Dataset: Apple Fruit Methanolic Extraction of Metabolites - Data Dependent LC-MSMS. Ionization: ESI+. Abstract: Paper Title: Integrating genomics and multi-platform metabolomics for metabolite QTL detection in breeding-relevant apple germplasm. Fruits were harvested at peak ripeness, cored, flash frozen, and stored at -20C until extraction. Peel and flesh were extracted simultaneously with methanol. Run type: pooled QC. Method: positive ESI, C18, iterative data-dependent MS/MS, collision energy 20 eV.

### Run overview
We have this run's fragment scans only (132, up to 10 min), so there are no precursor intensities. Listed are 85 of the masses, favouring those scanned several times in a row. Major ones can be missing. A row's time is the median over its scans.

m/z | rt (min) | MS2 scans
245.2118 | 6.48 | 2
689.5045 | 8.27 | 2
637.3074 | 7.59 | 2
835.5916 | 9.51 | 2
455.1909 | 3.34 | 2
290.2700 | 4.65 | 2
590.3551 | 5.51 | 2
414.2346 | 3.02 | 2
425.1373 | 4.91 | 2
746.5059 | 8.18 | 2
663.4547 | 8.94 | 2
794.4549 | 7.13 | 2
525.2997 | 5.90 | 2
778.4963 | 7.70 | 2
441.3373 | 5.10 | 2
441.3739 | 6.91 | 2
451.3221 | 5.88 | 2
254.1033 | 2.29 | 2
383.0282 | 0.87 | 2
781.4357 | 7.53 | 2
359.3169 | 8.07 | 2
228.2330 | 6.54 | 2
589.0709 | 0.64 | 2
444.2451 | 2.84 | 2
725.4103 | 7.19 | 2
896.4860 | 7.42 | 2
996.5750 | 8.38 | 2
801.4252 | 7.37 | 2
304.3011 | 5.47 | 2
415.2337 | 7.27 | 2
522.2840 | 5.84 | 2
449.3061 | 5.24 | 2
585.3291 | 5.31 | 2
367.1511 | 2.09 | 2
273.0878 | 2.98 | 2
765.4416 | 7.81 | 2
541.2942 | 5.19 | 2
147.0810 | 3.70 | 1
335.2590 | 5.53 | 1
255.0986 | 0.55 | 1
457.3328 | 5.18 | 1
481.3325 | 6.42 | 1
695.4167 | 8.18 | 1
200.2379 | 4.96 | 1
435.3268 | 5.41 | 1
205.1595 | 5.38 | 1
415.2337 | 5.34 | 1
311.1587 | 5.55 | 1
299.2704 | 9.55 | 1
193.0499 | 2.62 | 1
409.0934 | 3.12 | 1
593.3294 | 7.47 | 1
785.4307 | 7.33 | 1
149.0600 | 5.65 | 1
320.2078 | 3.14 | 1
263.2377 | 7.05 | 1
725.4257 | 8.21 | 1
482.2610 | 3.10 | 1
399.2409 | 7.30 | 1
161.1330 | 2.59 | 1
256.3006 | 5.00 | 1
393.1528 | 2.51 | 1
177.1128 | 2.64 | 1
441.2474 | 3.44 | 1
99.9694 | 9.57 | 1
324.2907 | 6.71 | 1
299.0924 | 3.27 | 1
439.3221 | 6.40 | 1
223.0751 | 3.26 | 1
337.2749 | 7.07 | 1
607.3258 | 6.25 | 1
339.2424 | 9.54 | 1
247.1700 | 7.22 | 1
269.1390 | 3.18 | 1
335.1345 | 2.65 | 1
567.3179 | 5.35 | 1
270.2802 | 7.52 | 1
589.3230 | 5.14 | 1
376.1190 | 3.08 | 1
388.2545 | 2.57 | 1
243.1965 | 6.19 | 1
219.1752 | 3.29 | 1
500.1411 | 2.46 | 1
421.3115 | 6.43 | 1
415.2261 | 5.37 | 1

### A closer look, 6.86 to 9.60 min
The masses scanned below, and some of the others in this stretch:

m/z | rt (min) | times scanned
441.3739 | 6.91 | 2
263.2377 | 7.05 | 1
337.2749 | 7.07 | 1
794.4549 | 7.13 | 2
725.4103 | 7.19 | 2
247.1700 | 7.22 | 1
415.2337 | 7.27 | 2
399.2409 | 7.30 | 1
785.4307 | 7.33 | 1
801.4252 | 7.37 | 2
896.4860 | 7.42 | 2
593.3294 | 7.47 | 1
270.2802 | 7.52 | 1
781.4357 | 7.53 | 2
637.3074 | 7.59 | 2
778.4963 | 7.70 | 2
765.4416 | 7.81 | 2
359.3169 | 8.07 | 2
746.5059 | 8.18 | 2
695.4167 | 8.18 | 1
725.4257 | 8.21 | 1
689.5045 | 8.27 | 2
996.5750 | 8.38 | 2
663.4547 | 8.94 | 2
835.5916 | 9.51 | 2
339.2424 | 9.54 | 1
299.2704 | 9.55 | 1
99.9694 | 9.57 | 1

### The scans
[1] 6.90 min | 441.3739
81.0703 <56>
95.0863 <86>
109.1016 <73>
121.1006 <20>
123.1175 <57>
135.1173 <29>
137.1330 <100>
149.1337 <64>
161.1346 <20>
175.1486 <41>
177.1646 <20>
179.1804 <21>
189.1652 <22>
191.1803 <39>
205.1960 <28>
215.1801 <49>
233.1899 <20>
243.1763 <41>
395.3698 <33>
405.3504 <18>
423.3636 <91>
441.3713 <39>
The ion is C30H49O2+. Likely class: Prenol lipids.
Peaks: 441.3713 precursor | 423.3636 C30H47O+ (loss of H2O) | 405.3504 C30H45+ (loss of 2 H2O) | 395.3698 C29H47+ (loss of CH2O2) | 243.1763 C17H23O+ | 233.1899 C16H25O+ | 215.1801 C16H23+ | 205.1960 C15H25+ | 191.1803 C14H23+ | 189.1652 C14H21+ | 179.1804 C13H23+ | 177.1646 C13H21+ | 175.1486 C13H19+ | 149.1337 C11H17+ | 137.1330 C10H17+ | 135.1173 C10H15+ | 123.1175 C9H15+ | 121.1006 C9H13+ | 109.1016 C8H13+ | 95.0863 C7H11+ | 81.0703 C6H9+

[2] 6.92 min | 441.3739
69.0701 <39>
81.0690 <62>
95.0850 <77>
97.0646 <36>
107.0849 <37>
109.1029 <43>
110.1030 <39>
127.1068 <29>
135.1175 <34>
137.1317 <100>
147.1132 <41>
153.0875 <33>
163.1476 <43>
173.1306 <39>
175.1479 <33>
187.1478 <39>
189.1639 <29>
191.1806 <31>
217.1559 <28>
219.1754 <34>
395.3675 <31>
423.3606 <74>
The ion is C30H49O2+.
Peaks: 423.3606 C30H47O+ (loss of H2O) | 395.3675 C29H47+ (loss of CH2O2) | 219.1754 C15H23O+ | 191.1806 C14H23+ | 189.1639 C14H21+ | 187.1478 C14H19+ | 175.1479 C13H19+ | 163.1476 C12H19+ | 135.1175 C10H15+ | 107.0849 C8H11+ | 97.0646 C6H9O+ | 95.0850 C7H11+ | 69.0701 C5H9+

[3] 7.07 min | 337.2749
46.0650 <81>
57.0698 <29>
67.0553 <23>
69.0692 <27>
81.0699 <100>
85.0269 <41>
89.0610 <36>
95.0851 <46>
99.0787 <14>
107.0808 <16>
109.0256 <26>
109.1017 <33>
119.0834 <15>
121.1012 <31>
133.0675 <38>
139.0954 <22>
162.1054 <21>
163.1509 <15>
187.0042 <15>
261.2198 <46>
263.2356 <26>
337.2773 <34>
Tentative composition C21H37O3+.

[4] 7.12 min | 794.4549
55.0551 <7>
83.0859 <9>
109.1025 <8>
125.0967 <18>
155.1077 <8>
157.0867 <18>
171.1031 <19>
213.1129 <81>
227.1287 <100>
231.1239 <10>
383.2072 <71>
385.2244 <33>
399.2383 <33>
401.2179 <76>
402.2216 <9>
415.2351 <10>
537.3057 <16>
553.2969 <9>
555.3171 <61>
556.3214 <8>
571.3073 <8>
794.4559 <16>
By mass alone: 157.0867 C8H13O3+, 155.1077 C9H15O2+, 125.0967 C8H13O+, 83.0859 C6H11+, 55.0551 C4H7+. Formula: undetermined. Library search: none.

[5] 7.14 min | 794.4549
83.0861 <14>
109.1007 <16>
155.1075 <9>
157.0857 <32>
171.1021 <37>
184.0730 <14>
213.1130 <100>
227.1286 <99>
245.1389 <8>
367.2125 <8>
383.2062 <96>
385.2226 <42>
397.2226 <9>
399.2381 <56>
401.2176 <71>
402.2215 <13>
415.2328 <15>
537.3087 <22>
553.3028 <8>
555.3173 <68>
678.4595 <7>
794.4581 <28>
By mass alone: 155.1075 C9H15O2+, 109.1007 C8H13+, 83.0861 C6H11+. Formula: undetermined. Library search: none.

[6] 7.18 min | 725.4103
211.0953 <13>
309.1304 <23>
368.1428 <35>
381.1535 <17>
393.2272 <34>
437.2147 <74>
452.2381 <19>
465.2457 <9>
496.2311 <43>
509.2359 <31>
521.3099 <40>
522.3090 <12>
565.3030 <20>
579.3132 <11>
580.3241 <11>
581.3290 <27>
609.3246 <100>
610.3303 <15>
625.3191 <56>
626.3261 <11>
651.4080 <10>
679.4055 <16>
Precursor loses CH2O2 to 679.4055, C2H2O3 to 651.4080. Formula: undetermined. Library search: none.

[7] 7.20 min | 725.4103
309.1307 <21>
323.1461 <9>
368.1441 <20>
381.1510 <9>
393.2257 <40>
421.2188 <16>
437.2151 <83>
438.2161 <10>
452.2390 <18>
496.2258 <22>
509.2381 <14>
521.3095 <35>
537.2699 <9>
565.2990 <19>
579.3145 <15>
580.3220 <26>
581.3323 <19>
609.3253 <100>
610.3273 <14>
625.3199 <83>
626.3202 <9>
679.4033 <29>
Precursor loses CH2O2 to 679.4033. Tentative formulas, best first: C33H61N2O15+, score 0.22. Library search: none.

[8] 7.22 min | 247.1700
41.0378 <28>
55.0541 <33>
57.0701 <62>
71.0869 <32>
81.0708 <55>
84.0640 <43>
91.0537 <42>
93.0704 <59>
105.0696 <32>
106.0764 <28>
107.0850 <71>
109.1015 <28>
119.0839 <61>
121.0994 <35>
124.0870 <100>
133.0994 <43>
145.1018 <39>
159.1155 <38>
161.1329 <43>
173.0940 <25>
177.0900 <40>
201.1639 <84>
The ion is C16H23O2+.

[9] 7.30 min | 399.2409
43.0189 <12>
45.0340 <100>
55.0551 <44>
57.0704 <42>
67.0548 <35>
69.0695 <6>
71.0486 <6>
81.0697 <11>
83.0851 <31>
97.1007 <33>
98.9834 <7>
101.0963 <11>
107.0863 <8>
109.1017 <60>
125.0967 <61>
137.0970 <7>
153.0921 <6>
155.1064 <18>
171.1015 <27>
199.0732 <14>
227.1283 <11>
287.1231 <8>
By mass alone: 153.0921 C9H13O2+, 137.0970 C9H13O+, 125.0967 C8H13O+, 109.1017 C8H13+, 107.0863 C8H11+, 97.1007 C7H13+, 83.0851 C6H11+, 81.0697 C6H9+, 69.0695 C5H9+, 67.0548 C5H7+, 57.0704 C4H9+, 55.0551 C4H7+, 45.0340 C2H5O+, 43.0189 C2H3O+. Tentative formulas, best first: C21H35O7+, score 0.38; C22H31N4O3+, score 0.19. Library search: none.

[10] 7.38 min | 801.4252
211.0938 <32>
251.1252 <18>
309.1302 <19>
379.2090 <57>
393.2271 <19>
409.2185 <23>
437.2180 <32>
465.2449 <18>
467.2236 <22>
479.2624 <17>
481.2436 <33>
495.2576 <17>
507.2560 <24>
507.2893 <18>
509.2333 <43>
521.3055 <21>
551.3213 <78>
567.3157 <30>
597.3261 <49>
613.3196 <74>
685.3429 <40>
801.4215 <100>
Formula: undetermined. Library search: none.

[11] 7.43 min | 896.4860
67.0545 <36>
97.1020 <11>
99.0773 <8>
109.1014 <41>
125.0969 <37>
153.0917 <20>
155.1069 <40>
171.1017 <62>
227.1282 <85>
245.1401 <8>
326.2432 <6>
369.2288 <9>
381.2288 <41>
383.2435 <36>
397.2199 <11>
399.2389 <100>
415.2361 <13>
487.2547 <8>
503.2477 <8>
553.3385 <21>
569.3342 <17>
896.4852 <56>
By mass alone: 125.0969 C8H13O+, 109.1014 C8H13+, 97.1020 C7H13+, 67.0545 C5H7+. Formula: undetermined. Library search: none.

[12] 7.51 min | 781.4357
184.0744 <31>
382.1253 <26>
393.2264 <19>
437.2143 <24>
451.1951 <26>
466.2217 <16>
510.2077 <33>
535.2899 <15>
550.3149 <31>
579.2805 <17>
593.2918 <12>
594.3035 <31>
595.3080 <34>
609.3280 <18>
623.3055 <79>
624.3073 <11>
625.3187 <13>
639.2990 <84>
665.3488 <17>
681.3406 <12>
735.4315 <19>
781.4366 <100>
Precursor loses CH2O2 to 735.4315. Formula: undetermined. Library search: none.

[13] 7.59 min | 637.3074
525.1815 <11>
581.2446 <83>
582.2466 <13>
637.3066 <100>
Tentatively CC(C)(C)c1ccc(OP2(=O)OCC3(CO2)COP(=O)(Oc2ccc(C(C)(C)C)cc2C(C)(C)C)OC3)c(C(C)(C)C)c1 (C33H50O8P2, [M+H]+). A better scan would help confirm this.
Peaks: 637.3066 precursor | 581.2446 C29H43O8P2+ (loss of C4H8) | 525.1815 C25H35O8P2+
Possible structures for C33H50O8P2 [M+H]+ (probability): CC(C)(C)c1ccc(OP2(=O)OCC3(CO2)COP(=O)(Oc2ccc(C(C)(C)C)cc2C(C)(C)C)OC3)c(C(C)(C)C)c1 0.58 | other 0.42

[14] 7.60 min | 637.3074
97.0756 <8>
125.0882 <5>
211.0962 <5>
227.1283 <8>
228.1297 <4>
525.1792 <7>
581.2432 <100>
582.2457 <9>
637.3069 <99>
Tentatively CC(C)(C)c1ccc(OP2(=O)OCC3(CO2)COP(=O)(Oc2ccc(C(C)(C)C)cc2C(C)(C)C)OC3)c(C(C)(C)C)c1 (C33H50O8P2, [M+H]+). A better scan would help confirm this.
Peaks: 637.3069 precursor | 581.2432 C29H43O8P2+ (loss of C4H8) | 525.1792 C25H35O8P2+ | 227.1283 C12H19O4+ | 211.0962 C11H15O4+
Possible structures for C33H50O8P2 [M+H]+ (probability): CC(C)(C)c1ccc(OP2(=O)OCC3(CO2)COP(=O)(Oc2ccc(C(C)(C)C)cc2C(C)(C)C)OC3)c(C(C)(C)C)c1 0.58 | other 0.42

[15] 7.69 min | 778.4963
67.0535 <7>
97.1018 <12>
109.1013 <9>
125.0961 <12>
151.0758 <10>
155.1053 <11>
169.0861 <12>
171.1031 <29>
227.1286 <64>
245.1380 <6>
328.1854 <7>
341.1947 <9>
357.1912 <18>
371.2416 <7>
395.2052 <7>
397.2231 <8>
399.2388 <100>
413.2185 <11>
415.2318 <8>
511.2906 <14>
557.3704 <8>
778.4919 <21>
By mass alone: 109.1013 C8H13+, 97.1018 C7H13+, 67.0535 C5H7+. Formula: undetermined. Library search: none.

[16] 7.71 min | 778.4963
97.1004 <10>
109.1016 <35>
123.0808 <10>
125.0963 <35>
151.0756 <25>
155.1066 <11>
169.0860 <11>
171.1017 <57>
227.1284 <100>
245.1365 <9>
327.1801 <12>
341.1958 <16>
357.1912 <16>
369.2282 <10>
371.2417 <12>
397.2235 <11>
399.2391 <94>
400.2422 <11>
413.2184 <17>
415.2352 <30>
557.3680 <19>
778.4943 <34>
By mass alone: 109.1016 C8H13+, 97.1004 C7H13+. Formula: undetermined. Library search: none.

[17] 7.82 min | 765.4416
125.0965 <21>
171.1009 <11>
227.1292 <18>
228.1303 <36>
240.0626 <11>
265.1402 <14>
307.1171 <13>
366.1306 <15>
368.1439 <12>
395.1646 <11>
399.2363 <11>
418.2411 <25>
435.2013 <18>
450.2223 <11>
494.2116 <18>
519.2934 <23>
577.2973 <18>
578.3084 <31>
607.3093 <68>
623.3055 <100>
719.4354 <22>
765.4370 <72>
Precursor loses CH2O2 to 719.4354. Formula: undetermined. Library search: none.

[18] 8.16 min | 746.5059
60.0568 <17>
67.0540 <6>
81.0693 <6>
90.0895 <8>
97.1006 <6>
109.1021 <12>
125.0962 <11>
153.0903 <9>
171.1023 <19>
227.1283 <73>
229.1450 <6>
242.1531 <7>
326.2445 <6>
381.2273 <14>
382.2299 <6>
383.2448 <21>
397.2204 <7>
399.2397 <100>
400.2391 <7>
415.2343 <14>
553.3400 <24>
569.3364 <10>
Likely formula C39H68O12 ([M+NH4]+, ion C39H72NO12+). A better scan would help confirm this.
Peaks: 415.2343 C21H35O8+ | 399.2397 C21H35O7+ | 383.2448 C21H35O6+ | 381.2273 C21H33O6+ | 242.1531 C16H20NO+ | 229.1450 C12H21O4+ | 227.1283 C12H19O4+ | 171.1023 C9H15O3+ | 125.0962 C8H13O+ | 109.1021 C8H13+ | 97.1006 C7H13+ | 81.0693 C6H9+ | 67.0540 C5H7+

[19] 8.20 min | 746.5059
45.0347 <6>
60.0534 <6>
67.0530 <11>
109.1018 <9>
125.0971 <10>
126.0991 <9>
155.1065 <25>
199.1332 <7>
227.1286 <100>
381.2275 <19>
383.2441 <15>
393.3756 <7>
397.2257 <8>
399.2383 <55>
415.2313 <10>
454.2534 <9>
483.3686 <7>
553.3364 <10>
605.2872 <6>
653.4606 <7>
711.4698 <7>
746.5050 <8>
Likely formula C39H68O12 ([M+NH4]+, ion C39H72NO12+). A better scan would help confirm this.
Peaks: 746.5050 precursor | 711.4698 C39H67O11+ (loss of H2O + NH3) | 653.4606 C37H65O9+ (loss of C2H7NO3) | 483.3686 C28H51O6+ | 415.2313 C21H35O8+ | 399.2383 C21H35O7+ | 393.3756 C26H49O2+ | 383.2441 C21H35O6+ | 381.2275 C21H33O6+ | 227.1286 C12H19O4+ | 199.1332 C11H19O3+ | 155.1065 C9H15O2+ | 125.0971 C8H13O+ | 109.1018 C8H13+

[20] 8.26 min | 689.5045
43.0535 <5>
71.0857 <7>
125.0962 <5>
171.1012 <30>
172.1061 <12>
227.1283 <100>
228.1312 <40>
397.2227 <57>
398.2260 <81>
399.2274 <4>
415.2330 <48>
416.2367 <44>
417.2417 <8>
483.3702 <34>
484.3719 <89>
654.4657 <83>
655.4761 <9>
Precursor loses H2O + NH3 to 654.4657. By mass alone: 71.0857 C5H11+, 43.0535 C3H7+. Formula: undetermined. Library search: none.

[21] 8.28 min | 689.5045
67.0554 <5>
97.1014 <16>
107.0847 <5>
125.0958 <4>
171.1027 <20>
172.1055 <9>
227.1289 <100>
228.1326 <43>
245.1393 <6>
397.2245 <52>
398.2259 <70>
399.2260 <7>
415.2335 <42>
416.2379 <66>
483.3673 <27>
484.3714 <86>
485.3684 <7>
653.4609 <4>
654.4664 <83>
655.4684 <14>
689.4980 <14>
Precursor loses H2O + NH3 to 654.4664. By mass alone: 171.1027 C9H15O3+, 97.1014 C7H13+. Formula: undetermined. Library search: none.

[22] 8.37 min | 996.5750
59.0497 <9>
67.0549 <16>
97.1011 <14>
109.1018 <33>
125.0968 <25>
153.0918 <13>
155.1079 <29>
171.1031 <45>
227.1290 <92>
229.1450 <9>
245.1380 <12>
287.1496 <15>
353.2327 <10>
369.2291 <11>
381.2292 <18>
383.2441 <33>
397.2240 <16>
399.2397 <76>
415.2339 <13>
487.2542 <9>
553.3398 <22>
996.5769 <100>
By mass alone: 155.1079 C9H15O2+, 125.0968 C8H13O+, 109.1018 C8H13+, 97.1011 C7H13+, 67.0549 C5H7+, 59.0497 C3H7O+. Formula: undetermined. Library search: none.

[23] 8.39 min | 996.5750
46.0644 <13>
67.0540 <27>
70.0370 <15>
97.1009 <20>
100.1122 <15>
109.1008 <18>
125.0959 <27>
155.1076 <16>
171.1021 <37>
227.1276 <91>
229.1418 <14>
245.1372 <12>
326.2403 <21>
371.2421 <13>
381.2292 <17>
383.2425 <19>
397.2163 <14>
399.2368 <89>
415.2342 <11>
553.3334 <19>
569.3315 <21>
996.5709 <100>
By mass alone: 155.1076 C9H15O2+, 109.1008 C8H13+, 100.1122 C6H14N+, 97.1009 C7H13+, 67.0540 C5H7+, 46.0644 C2H8N+. Formula: undetermined. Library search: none.

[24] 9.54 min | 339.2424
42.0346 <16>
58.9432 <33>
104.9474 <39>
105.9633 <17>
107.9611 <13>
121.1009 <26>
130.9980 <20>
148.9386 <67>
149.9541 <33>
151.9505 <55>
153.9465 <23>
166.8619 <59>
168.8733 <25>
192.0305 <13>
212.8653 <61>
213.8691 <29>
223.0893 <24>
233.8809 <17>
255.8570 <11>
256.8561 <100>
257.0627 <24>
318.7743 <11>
By mass alone: 121.1009 C9H13+, 42.0346 C2H4N+. Formula: undetermined. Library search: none.

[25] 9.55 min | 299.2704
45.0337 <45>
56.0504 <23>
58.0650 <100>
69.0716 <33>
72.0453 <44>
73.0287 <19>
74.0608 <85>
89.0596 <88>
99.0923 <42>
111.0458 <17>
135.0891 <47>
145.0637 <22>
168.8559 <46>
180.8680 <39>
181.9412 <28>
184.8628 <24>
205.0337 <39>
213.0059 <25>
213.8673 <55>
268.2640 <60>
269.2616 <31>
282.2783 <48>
Tentative composition C17H35N2O2+.

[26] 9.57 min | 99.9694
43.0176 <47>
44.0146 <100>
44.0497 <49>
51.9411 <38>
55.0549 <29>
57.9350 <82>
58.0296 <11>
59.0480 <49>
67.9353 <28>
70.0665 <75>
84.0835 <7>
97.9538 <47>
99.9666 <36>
Formula: undetermined. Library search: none.

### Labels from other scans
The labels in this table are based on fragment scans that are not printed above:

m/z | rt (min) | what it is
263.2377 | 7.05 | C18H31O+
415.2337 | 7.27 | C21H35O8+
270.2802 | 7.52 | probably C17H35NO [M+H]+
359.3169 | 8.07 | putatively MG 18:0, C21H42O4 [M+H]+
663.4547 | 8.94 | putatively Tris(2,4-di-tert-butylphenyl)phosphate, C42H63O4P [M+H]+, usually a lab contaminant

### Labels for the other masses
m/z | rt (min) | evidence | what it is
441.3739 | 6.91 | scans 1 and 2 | C30H49O2+
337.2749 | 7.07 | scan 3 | tentatively C21H37O3+
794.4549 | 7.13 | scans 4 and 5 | unlabelled
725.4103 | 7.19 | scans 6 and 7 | unlabelled
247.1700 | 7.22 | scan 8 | probably C16H23O2+
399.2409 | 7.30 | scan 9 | unlabelled
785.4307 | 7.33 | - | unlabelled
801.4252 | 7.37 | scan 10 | unlabelled
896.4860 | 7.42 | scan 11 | unlabelled
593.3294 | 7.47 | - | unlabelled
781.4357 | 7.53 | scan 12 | unlabelled
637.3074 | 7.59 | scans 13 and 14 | tentatively CC(C)(C)c1ccc(OP2(=O)OCC3(CO2)COP(=O)(Oc2ccc(C(C)(C)C)cc2C(C)(C)C)OC3)c(C(C)(C)C)c1, C33H50O8P2 [M+H]+, usually a lab contaminant
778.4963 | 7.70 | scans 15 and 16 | unlabelled
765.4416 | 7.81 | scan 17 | unlabelled
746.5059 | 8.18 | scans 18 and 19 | probably C39H68O12 [M+NH4]+
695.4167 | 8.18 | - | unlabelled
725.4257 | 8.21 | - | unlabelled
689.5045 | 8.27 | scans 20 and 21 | unlabelled
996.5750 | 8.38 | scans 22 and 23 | unlabelled
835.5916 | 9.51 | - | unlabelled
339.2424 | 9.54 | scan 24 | unlabelled
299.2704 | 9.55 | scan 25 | tentatively C17H35N2O2+
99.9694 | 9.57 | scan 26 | unlabelled